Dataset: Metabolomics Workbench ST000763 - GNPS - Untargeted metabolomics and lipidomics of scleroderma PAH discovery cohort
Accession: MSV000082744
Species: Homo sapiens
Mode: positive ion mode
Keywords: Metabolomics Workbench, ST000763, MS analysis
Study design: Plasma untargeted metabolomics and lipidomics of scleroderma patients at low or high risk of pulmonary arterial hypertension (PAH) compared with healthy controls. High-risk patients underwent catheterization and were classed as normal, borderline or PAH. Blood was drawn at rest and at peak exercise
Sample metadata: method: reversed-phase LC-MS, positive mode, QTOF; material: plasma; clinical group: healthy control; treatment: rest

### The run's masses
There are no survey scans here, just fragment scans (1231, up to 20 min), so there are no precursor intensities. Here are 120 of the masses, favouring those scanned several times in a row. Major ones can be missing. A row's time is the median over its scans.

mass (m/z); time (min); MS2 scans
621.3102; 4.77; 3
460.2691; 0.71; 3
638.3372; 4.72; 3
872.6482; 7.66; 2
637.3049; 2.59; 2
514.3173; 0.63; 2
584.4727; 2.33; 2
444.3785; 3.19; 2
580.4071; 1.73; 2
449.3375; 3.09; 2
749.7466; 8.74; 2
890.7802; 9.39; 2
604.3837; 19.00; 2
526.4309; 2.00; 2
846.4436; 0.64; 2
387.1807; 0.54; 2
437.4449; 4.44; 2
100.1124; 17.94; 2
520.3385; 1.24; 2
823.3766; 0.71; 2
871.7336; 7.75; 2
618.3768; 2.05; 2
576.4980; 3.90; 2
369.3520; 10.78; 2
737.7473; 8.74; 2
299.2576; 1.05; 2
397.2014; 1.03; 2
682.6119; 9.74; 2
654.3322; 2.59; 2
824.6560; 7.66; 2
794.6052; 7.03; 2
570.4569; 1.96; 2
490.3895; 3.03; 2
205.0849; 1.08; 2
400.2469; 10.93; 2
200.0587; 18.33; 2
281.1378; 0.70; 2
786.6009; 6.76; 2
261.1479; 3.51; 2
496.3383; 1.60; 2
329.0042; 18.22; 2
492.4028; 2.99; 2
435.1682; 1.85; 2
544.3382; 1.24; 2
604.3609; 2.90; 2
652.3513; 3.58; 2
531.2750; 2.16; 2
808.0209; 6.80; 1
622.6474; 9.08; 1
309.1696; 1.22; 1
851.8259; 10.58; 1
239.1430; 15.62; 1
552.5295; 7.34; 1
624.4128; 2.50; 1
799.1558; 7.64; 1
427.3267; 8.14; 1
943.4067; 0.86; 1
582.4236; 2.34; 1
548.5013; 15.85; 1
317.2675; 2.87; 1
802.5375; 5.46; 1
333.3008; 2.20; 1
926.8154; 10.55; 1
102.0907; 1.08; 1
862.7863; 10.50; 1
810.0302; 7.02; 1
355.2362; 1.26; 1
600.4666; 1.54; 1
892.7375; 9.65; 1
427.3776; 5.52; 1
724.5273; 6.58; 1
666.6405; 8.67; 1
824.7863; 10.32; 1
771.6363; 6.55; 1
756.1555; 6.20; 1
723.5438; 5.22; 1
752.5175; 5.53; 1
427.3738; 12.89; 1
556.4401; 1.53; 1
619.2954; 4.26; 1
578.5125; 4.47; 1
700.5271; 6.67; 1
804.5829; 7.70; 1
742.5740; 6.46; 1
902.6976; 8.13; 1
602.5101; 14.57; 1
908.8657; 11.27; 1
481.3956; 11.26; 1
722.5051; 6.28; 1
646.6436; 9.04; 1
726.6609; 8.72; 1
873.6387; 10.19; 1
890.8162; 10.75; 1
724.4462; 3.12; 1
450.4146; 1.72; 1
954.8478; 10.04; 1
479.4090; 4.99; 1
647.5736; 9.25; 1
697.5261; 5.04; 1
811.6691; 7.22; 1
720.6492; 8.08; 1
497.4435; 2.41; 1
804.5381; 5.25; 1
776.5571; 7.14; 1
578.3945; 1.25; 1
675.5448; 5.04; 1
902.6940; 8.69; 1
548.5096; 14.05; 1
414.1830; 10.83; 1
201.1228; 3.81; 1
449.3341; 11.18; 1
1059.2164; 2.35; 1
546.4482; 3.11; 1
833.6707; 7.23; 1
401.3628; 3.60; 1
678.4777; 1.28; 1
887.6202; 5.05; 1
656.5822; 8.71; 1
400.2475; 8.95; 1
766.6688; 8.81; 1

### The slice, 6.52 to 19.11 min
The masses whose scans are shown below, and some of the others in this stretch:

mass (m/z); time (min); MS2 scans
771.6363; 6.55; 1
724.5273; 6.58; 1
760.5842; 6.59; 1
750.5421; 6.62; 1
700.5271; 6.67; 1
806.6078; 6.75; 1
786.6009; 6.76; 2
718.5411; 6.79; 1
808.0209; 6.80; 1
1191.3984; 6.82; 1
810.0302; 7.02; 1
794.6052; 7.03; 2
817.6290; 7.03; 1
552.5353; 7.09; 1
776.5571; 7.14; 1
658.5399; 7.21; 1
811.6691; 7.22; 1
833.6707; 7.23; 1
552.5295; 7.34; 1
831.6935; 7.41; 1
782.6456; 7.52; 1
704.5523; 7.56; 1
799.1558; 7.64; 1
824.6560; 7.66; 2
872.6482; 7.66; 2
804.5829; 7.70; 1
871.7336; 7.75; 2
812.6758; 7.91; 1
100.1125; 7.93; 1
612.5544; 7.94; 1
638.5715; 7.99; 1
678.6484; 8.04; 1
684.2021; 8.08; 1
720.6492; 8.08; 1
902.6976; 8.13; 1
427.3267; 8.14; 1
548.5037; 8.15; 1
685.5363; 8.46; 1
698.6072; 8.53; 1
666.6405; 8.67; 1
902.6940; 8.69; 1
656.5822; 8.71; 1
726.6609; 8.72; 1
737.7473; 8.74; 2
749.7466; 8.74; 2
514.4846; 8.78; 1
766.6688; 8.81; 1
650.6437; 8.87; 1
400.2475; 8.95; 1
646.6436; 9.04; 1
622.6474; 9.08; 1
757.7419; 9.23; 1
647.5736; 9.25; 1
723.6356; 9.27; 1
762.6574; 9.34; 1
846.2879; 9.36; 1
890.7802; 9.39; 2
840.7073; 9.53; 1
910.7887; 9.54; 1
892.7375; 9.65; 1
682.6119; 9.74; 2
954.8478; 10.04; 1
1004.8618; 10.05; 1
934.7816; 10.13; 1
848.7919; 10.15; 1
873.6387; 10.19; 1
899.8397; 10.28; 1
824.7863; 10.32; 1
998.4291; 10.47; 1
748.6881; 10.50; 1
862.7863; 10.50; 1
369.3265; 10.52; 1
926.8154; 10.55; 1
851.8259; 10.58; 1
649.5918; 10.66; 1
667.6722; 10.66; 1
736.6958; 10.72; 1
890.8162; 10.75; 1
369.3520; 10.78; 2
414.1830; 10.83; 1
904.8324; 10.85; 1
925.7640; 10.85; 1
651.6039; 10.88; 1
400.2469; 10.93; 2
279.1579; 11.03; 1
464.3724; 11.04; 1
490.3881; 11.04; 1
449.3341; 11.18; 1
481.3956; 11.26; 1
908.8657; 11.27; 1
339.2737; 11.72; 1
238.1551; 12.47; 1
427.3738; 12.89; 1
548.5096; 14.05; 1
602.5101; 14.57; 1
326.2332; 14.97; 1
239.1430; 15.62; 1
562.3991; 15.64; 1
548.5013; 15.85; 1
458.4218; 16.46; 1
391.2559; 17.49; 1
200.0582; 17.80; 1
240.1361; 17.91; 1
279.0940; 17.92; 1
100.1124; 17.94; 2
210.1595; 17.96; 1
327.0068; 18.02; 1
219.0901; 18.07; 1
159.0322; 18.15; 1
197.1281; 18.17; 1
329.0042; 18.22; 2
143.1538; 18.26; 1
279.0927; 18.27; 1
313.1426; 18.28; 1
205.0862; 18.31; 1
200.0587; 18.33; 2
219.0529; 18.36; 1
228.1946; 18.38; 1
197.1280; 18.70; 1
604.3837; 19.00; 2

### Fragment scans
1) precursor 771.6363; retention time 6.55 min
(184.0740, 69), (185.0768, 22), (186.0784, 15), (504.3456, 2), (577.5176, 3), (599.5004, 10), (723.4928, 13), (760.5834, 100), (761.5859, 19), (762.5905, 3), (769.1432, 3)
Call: Lipid: SM 39:2;O2 (C44H87N2O6P, [M+H]+).
Peak assignments: 184.0740 = C5H15NO4P+

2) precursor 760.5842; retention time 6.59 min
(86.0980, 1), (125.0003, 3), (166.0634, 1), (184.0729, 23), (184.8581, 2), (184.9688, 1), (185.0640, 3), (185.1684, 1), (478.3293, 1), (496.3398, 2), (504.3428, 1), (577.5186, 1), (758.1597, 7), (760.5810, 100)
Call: Lipid: PC 34:1 (C42H82NO8P, [M+H]+).
Peak assignments: 125.0003 = C2H6O4P+ | 184.0729 = C5H15NO4P+ | 496.3398 = C24H51NO7P+ | 504.3428 = C26H51NO6P+ | 760.5810 = C42H83NO8P+ precursor

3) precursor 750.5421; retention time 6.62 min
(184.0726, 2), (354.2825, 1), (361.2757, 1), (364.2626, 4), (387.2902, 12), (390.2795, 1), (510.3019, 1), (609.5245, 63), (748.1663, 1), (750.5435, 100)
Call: The ion is C43H77NO7P+. Confidence 1.00. Likely class: Glycerophospholipids.
Peak assignments: 387.2902 = C25H39O3+ | 609.5245 = C41H69O3+ (loss of C2H8NO4P) | 750.5435 = C43H77NO7P+ precursor

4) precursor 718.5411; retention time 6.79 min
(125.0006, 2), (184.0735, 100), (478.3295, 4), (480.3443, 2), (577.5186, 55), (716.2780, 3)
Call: The ion is C39H77NO8P+. Confidence 0.99. Likely class: Glycerophospholipids.
Peak assignments: 184.0735 = C5H15NO4P+ | 577.5186 = C37H69O4+ (loss of C2H8NO4P)

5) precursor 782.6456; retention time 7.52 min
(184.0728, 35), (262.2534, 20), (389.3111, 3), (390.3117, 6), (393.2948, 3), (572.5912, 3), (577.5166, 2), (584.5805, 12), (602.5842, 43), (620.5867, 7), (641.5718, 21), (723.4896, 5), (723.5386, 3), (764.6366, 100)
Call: Precursor loses H2O to 764.6366, C6H12O6 to 602.5842. No formula scored well. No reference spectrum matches.

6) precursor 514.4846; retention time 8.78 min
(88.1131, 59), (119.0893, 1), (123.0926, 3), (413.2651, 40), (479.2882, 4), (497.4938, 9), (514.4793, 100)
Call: Fragments with one fitting formula: 123.0926 C7H11N2+, 88.1131 C5H14N+. No formula scored well. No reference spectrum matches.

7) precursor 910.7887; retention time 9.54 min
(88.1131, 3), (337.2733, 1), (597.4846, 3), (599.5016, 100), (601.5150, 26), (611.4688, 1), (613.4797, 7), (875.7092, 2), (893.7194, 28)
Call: C58H104NO6+; most likely C58H100O6 as [M+NH4]+. No structure assigned. Confidence 0.78. Likely class: Glycerolipids.
Peak assignments: 599.5016 = C39H67O4+ | 613.4797 = C39H65O5+

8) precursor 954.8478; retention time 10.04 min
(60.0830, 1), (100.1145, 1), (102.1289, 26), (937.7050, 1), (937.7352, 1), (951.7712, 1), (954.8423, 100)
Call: Best ion formula, uncertain: C61H112NO6+. Confidence 0.72.

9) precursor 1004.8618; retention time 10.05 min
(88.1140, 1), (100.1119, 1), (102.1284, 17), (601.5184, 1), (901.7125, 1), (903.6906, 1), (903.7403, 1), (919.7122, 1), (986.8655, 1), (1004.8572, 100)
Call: Best ion formula, uncertain: C65H114NO6+. This scan alone may not settle the call. Confidence 0.90.
Peak assignments: 903.7403 = C59H99O6+ (loss of C6H15N) | 1004.8572 = C65H114NO6+ precursor

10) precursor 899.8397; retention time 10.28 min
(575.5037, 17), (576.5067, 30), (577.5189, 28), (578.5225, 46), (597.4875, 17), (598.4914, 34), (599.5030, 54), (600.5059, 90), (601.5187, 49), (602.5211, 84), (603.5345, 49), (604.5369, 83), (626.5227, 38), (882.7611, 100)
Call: Best ion formula, uncertain: C59H111O5+. Another ion of the same compound would help confirm this.

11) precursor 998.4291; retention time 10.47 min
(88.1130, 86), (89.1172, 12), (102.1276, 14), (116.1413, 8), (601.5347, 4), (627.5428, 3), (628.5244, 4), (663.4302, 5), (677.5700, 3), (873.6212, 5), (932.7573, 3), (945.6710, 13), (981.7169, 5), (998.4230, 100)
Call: Fragments with one fitting formula: 102.1276 C6H16N+, 88.1130 C5H14N+. No formula scored well. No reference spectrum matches.

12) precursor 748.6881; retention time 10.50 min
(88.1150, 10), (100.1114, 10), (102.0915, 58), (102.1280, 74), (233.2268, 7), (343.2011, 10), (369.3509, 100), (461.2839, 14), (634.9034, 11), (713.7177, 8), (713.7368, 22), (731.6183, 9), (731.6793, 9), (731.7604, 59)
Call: Best ion formula, uncertain: C51H88NO2+. The selected precursor is its M+2 isotope peak. Confidence 0.52.

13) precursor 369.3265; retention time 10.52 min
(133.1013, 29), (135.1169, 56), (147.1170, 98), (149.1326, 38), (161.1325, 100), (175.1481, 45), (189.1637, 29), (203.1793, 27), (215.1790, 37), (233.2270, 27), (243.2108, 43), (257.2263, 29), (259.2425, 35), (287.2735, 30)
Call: Fragments with one fitting formula: 161.1325 C12H17+, 149.1326 C11H17+, 147.1170 C11H15+, 135.1169 C10H15+, 133.1013 C10H13+. No formula scored well. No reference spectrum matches.

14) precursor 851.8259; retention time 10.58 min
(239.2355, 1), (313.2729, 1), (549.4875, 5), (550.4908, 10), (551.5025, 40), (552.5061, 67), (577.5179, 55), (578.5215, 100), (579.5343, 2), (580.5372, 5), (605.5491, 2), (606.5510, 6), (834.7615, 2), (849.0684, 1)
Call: Best ion formula, uncertain: C54H108NO5+. The selected precursor is its M+1 isotope peak.

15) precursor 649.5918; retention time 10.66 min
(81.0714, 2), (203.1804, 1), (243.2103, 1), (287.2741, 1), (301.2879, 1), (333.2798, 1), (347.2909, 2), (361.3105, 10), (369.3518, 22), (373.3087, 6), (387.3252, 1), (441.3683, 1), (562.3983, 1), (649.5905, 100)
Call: Tentatively the lipid CE 18:2 (C45H76O2, [M+H]+). Confidence 0.57.
Peak assignments: 243.2103 = C18H27+ | 287.2741 = C21H35+ | 301.2879 = C22H37+ | 361.3105 = C24H41O2+ | 369.3518 = C27H45+ | 373.3087 = C25H41O2+ | 387.3252 = C26H43O2+ | 649.5905 = C45H77O2+ precursor

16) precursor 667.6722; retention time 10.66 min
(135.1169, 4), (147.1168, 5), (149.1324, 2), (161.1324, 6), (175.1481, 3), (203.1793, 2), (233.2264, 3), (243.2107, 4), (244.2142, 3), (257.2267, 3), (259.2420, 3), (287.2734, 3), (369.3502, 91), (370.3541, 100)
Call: Fragments with one fitting formula: 161.1324 C12H17+, 147.1168 C11H15+. Candidate ion formulas, none certain: C42H87N2O3+, score 0.34. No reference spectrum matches.

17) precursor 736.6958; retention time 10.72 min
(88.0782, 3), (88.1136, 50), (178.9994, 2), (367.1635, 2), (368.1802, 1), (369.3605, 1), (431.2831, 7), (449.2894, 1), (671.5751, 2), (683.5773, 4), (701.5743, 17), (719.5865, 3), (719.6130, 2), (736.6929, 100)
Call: Best ion formula, uncertain: C50H90NO2+. This scan alone may not settle the call.

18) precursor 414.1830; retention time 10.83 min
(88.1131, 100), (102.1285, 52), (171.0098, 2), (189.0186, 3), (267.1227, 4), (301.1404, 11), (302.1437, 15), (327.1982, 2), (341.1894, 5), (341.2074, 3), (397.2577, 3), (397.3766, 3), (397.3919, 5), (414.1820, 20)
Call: Fragments with one fitting formula: 102.1285 C6H16N+, 88.1131 C5H14N+. No formula scored well. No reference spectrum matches.

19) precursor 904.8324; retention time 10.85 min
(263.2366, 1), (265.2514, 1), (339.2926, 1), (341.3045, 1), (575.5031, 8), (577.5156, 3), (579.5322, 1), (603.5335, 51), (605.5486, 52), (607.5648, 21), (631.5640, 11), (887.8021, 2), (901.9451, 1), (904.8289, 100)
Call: Level 3: TG 54:2 | C57H106O6 | [M+NH4]+.
Peak assignments: 575.5031 = C37H67O4+ | 577.5156 = C37H69O4+ | 603.5335 = C39H71O4+ | 605.5486 = C39H73O4+ | 607.5648 = C39H75O4+ | 631.5640 = C41H75O4+ | 887.8021 = C57H107O6+ (loss of NH3) | 904.8289 = C57H110NO6+ precursor

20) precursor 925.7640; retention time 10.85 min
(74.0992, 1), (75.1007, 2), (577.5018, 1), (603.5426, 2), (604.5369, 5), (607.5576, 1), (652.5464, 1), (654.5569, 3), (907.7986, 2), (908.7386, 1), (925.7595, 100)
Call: Appears at about the same time as scan 19, and the two masses fit one molecule, C57H106O6, as [M+NH4]+ there and [M+K]+ here. The ion is then C57H106KO6+.

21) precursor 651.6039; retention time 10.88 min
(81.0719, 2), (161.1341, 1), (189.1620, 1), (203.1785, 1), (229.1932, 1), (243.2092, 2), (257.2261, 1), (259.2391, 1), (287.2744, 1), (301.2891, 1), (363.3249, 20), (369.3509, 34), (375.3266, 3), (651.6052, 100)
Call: Tentatively the lipid CE 18:1 (C45H78O2, [M+H]+). Confidence 0.60.
Peak assignments: 257.2261 = C19H29+ | 363.3249 = C24H43O2+ | 369.3509 = C27H45+ | 375.3266 = C25H43O2+ | 651.6052 = C45H79O2+ precursor

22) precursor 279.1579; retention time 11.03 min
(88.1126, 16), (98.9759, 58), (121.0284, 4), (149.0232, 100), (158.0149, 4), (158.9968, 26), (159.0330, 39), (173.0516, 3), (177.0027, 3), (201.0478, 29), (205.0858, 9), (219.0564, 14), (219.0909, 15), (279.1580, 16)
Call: Likely calcium adduct ion: CaC10H27N2O4+. Confidence 0.73.

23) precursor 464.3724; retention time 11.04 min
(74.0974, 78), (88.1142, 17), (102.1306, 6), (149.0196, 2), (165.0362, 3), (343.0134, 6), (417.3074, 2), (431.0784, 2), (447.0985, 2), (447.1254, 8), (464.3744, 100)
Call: Best ion formula, uncertain: C28H50NO4+. This scan alone may not settle the call. Confidence 0.73.
Peak assignments: 74.0974 = C4H12N+ | 464.3744 = C28H50NO4+ precursor

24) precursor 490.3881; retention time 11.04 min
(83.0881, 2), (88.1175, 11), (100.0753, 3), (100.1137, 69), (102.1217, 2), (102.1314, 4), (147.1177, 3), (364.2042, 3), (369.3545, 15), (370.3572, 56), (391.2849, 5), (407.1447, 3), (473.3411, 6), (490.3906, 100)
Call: The ion is C30H52NO4+. This scan alone may not settle the call.

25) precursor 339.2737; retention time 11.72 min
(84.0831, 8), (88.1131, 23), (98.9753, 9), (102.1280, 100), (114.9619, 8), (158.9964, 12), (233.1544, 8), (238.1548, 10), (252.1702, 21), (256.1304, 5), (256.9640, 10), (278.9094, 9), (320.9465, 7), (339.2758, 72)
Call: Fragments with one fitting formula: 102.1280 C6H16N+, 88.1131 C5H14N+. No formula scored well. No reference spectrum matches.

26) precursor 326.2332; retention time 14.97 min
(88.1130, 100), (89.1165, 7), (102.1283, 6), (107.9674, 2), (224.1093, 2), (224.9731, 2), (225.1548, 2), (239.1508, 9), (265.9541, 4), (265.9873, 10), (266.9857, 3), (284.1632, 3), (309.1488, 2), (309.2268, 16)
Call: Fragments with one fitting formula: 102.1283 C6H16N+, 88.1130 C5H14N+. Candidate ion formulas, none certain: C18H32NO4+, score 0.26. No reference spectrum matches.

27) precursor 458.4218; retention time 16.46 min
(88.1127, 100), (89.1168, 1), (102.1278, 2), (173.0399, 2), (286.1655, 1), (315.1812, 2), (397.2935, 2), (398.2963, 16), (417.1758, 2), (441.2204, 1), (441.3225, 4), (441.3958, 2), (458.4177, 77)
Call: Fragments with one fitting formula: 88.1127 C5H14N+. Candidate ion formulas, none certain: C27H56NO4+, score 0.75. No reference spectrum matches.

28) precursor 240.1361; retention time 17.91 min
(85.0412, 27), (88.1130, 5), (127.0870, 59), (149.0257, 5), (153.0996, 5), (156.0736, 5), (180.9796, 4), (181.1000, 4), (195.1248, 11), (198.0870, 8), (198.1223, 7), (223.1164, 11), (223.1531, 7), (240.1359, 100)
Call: Fragments with one fitting formula: 88.1130 C5H14N+. No formula scored well. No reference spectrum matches.

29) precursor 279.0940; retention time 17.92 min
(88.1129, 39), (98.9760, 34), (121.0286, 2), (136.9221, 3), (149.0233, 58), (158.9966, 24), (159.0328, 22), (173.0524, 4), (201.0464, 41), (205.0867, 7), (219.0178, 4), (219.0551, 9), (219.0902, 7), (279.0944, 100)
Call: The ion is C18H16OP+. Some main peaks are unassigned, so the spectrum may be mixed.

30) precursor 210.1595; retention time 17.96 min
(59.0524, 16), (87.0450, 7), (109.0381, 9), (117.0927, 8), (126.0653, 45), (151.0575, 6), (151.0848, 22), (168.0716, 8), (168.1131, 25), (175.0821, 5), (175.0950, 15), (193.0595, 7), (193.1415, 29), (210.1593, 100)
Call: Best ion formula, uncertain: C11H20N3O+. This scan alone may not settle the call.

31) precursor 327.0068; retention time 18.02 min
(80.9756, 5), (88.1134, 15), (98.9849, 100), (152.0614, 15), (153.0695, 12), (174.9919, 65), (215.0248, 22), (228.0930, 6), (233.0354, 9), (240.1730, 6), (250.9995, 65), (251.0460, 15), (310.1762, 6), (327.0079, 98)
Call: C9H19Cl3O4P+; most likely C9H18Cl3O4P as [M+H]+. No structure assigned.

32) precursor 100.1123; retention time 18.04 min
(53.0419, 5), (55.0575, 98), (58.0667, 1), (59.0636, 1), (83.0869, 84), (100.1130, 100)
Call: The ion is C6H14N+.

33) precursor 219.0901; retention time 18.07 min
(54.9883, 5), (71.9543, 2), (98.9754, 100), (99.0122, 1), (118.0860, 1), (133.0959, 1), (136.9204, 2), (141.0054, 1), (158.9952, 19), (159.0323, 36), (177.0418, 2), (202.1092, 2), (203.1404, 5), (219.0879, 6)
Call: Likely metal adduct ion. Confidence 0.71.

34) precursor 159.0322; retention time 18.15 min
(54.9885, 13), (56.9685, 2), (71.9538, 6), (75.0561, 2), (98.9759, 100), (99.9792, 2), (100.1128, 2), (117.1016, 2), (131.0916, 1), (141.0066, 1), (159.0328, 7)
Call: Likely inorganic or metal-containing ion. Confidence 0.80.

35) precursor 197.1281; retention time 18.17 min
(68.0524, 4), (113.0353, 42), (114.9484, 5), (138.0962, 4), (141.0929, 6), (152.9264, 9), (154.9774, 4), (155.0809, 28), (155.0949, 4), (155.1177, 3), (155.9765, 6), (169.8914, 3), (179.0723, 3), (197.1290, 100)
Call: C10H17N2O2+; most likely C10H16N2O2 as [M+H]+. No structure assigned. Confidence 0.80.
Peak assignments: 113.0353 = C4H5N2O2+ (loss of C6H12) | 155.0809 = C7H11N2O2+ (loss of C3H6) | 155.1177 = C8H15N2O+ (loss of C2H2O) | 197.1290 = C10H17N2O2+ precursor
Ranked candidates for C10H16N2O2 [M+H]+: 1,3-dipropylpyrimidine-2,4-dione, CCCn1ccc(=O)n(CCC)c1=O 0.04 | CC(C)CC1CC12NC(=O)N(C)C2=O 0.04 | 3,6-di(propan-2-yloxy)pyridazine, CC(C)Oc1ccc(OC(C)C)nn1 0.03 | not listed 0.89

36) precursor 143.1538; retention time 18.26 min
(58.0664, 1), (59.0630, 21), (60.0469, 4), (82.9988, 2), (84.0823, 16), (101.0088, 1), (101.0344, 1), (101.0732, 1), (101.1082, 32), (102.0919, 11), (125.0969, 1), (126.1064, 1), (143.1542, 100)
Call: Best ion formula, uncertain: C8H19N2+. The call may need more than this one scan.

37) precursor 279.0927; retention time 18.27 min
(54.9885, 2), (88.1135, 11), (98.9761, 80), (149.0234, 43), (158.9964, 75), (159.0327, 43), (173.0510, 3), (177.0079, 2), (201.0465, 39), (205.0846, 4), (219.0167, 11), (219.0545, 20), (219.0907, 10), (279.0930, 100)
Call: The ion is C18H16OP+. Some main peaks are unassigned, so the spectrum may be mixed.

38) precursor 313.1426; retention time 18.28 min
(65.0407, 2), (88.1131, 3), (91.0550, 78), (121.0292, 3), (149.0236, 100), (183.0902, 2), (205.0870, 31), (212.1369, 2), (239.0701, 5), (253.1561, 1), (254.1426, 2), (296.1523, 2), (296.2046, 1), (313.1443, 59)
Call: [M+H]+ of C19H20O4; probably Benzyl butyl phthalate, CCCCOC(=O)c1ccccc1C(=O)OCc1ccccc1 or a near isomer. Confidence 0.81. Likely class: Benzene and substituted derivatives.
Peak assignments: 91.0550 = C7H7+ | 149.0236 = C8H5O3+ (loss of C11H16O) | 205.0870 = C12H13O3+ (loss of C7H8O) | 239.0701 = C15H11O3+ (loss of C4H10O) | 313.1443 = C19H21O4+ precursor
Ranked candidates for C19H20O4 [M+H]+: Benzyl butyl phthalate, CCCCOC(=O)c1ccccc1C(=O)OCc1ccccc1 0.45 | not listed 0.55

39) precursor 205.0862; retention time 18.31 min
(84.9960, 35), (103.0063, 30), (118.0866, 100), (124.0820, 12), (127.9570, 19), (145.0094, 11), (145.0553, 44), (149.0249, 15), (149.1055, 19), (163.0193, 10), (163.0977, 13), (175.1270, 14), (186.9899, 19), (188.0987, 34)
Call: Likely calcium adduct ion: CaC6H17N2O3+. This scan alone may not settle the call. Confidence 0.66.

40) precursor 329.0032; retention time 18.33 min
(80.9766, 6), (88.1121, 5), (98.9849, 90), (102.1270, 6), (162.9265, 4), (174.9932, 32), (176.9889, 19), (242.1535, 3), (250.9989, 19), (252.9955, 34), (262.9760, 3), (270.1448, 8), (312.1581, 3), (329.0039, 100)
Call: Fragments with one fitting formula: 102.1270 C6H16N+, 88.1121 C5H14N+. No formula scored well. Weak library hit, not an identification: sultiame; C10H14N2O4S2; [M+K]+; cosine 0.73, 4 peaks.

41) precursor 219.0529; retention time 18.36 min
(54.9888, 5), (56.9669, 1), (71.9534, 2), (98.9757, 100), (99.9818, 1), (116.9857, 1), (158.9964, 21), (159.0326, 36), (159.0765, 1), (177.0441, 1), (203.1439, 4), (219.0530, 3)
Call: Likely metal adduct ion. Confidence 0.60.

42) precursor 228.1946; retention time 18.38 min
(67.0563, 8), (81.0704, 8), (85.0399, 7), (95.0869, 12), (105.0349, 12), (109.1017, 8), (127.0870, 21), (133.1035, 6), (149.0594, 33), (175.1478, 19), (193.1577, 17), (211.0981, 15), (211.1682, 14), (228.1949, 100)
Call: The ion is C13H26NO2+.

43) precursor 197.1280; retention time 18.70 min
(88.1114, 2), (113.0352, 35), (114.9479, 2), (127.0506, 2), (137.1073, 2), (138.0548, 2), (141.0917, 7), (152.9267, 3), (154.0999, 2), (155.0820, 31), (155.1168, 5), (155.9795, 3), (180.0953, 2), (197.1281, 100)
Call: Best ion formula, uncertain: C10H17N2O2+. Another ion of the same compound would help confirm this. Confidence 0.68.
Peak assignments: 88.1114 = C5H14N+ (loss of C5H3NO2) | 113.0352 = C4H5N2O2+ (loss of C6H12) | 127.0506 = C5H7N2O2+ (loss of C5H10) | 137.1073 = C8H13N2+ (loss of C2H4O2) | 138.0548 = C7H8NO2+ (loss of C3H9N) | 141.0917 = C8H13O2+ (loss of C2H4N2) | 155.0820 = C7H11N2O2+ (loss of C3H6) | 197.1281 = C10H17N2O2+ precursor

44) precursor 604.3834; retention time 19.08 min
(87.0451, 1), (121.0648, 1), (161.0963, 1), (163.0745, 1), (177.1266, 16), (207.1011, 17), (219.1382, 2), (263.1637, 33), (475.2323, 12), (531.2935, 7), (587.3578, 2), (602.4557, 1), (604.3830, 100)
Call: Tentatively Cc1cc(CCC(=O)OCCOCCOCCOC(=O)CCc2cc(C)c(O)c(C(C)(C)C)c2)cc(C(C)(C)C)c1O (C34H50O8, [M+NH4]+). Confidence 0.68. Likely class: Benzene and substituted derivatives.
Peak assignments: 163.0745 = C10H11O2+ | 177.1266 = C12H17O+ | 207.1011 = C12H15O3+ | 219.1382 = C14H19O2+ | 263.1637 = C16H23O3+ | 475.2323 = C26H35O8+ (loss of C8H19N) | 531.2935 = C30H43O8+ (loss of C4H11N) | 587.3578 = C34H51O8+ (loss of NH3) | 604.3830 = C34H54NO8+ precursor
Ranked candidates for C34H50O8 [M+NH4]+: Cc1cc(CCC(=O)OCCOCCOCCOC(=O)CCc2cc(C)c(O)c(C(C)(C)C)c2)cc(C(C)(C)C)c1O 0.68 | Cc1cc(O)c(C(C)(C)C)cc1CCC(=O)OCCOCCOCCOC(=O)CCc1cc(C(C)(C)C)c(O)cc1C 0.05 | not listed 0.27

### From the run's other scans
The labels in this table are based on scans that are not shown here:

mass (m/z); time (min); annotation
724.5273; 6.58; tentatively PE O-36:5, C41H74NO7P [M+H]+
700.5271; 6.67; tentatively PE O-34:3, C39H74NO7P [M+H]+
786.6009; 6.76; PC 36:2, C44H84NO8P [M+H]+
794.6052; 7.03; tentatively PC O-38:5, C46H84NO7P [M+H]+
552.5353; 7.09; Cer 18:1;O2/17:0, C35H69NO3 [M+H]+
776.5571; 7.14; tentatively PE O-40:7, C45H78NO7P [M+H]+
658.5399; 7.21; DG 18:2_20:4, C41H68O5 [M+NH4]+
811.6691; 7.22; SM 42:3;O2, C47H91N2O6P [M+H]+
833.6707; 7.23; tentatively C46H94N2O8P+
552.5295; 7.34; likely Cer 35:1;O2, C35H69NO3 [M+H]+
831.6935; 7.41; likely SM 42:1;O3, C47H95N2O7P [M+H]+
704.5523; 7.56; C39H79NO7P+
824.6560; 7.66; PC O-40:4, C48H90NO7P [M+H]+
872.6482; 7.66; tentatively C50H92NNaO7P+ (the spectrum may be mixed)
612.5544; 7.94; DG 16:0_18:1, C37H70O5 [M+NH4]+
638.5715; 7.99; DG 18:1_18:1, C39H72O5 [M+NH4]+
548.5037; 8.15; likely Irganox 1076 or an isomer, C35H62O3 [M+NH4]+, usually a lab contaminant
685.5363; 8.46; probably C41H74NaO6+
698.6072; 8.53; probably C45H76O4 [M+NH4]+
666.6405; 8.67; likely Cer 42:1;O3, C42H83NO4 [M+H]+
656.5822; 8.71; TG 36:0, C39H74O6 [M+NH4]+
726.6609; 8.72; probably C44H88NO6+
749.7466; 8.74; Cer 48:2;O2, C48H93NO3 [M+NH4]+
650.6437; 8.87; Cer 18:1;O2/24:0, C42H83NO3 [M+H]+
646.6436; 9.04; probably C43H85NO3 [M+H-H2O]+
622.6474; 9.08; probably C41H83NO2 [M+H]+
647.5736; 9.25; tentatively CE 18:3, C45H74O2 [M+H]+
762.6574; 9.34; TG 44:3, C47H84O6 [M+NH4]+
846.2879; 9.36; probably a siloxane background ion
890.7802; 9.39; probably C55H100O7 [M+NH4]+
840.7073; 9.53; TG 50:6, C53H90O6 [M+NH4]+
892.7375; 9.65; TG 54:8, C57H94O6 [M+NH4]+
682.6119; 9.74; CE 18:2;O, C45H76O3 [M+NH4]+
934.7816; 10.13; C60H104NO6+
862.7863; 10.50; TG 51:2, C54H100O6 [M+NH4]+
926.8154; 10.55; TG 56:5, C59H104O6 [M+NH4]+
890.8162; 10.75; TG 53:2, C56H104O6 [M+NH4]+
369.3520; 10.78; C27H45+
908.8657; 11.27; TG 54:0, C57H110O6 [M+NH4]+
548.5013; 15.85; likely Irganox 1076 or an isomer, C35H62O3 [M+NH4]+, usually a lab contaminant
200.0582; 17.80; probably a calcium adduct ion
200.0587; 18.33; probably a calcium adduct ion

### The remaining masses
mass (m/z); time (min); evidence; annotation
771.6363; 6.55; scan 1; SM 39:2;O2, C44H87N2O6P [M+H]+
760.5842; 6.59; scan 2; PC 34:1, C42H82NO8P [M+H]+
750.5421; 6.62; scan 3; C43H77NO7P+
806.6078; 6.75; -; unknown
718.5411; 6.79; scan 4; C39H77NO8P+
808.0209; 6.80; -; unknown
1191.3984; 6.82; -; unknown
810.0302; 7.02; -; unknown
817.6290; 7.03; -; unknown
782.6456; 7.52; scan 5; unknown
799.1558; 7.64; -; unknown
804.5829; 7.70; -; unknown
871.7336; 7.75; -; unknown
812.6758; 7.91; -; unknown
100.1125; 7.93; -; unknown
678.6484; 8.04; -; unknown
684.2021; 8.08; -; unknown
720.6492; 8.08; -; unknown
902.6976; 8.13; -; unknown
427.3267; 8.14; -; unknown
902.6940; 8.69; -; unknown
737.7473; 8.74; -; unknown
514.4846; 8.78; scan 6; unknown
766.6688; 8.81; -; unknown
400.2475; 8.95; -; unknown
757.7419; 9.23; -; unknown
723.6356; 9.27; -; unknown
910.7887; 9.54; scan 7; probably C58H100O6 [M+NH4]+
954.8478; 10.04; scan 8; tentatively C61H112NO6+
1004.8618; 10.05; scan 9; tentatively C65H114NO6+
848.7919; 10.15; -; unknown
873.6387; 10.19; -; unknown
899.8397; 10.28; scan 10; tentatively C59H111O5+
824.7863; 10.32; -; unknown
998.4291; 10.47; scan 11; unknown
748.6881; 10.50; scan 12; perhaps an isotope peak of C51H88NO2+
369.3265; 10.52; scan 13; unknown
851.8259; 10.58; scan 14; perhaps an isotope peak of C54H108NO5+
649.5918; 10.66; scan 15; tentatively CE 18:2, C45H76O2 [M+H]+
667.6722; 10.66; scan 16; unknown
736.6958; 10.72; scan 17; tentatively C50H90NO2+
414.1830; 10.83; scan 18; unknown
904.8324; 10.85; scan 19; TG 54:2, C57H106O6 [M+NH4]+
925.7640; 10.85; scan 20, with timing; probably [M+K]+ of the molecule that gives 904.8324 (TG 54:2)
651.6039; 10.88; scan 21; tentatively CE 18:1, C45H78O2 [M+H]+
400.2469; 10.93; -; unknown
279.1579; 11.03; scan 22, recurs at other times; probably a calcium adduct ion (perhaps background, or a peak's tail)
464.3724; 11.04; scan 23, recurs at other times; tentatively C28H50NO4+ (perhaps background, or a peak's tail)
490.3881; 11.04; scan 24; probably C30H52NO4+
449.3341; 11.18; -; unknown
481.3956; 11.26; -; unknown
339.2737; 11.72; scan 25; unknown
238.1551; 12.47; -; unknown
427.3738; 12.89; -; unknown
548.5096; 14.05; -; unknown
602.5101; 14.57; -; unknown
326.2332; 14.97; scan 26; unknown
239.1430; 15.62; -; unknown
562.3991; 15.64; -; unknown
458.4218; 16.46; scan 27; unknown
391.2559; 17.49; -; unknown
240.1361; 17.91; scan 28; unknown
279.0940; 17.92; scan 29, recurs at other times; probably C18H16OP+ (the spectrum may be mixed) (perhaps background, or a peak's tail)
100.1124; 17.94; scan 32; probably C6H14N+
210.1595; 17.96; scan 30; tentatively C11H20N3O+
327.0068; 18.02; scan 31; probably C9H18Cl3O4P [M+H]+
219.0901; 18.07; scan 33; probably a metal adduct ion
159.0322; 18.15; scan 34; probably an inorganic or metal-containing ion
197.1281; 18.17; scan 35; probably C10H16N2O2 [M+H]+
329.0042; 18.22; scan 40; unknown
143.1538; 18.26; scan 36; tentatively C8H19N2+
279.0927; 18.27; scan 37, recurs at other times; probably C18H16OP+ (the spectrum may be mixed) (perhaps background, or a peak's tail)
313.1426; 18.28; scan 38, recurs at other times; likely Benzyl butyl phthalate or an isomer, C19H20O4 [M+H]+, usually a lab contaminant (perhaps background, or a peak's tail)
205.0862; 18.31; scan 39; probably a calcium adduct ion
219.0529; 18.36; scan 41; probably a metal adduct ion
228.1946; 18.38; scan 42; probably C13H26NO2+
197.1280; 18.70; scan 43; tentatively C10H17N2O2+
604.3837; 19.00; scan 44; tentatively Cc1cc(CCC(=O)OCCOCCOCCOC(=O)CCc2cc(C)c(O)c(C(C)(C)C)c2)cc(C(C)(C)C)c1O, C34H50O8 [M+NH4]+, usually a lab contaminant

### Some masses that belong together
- At 10.85 min, 2 masses probably come from one molecule, TG 54:2 (C57H106O6): 904.8324 [M+NH4]+ and 925.7640 [M+K]+.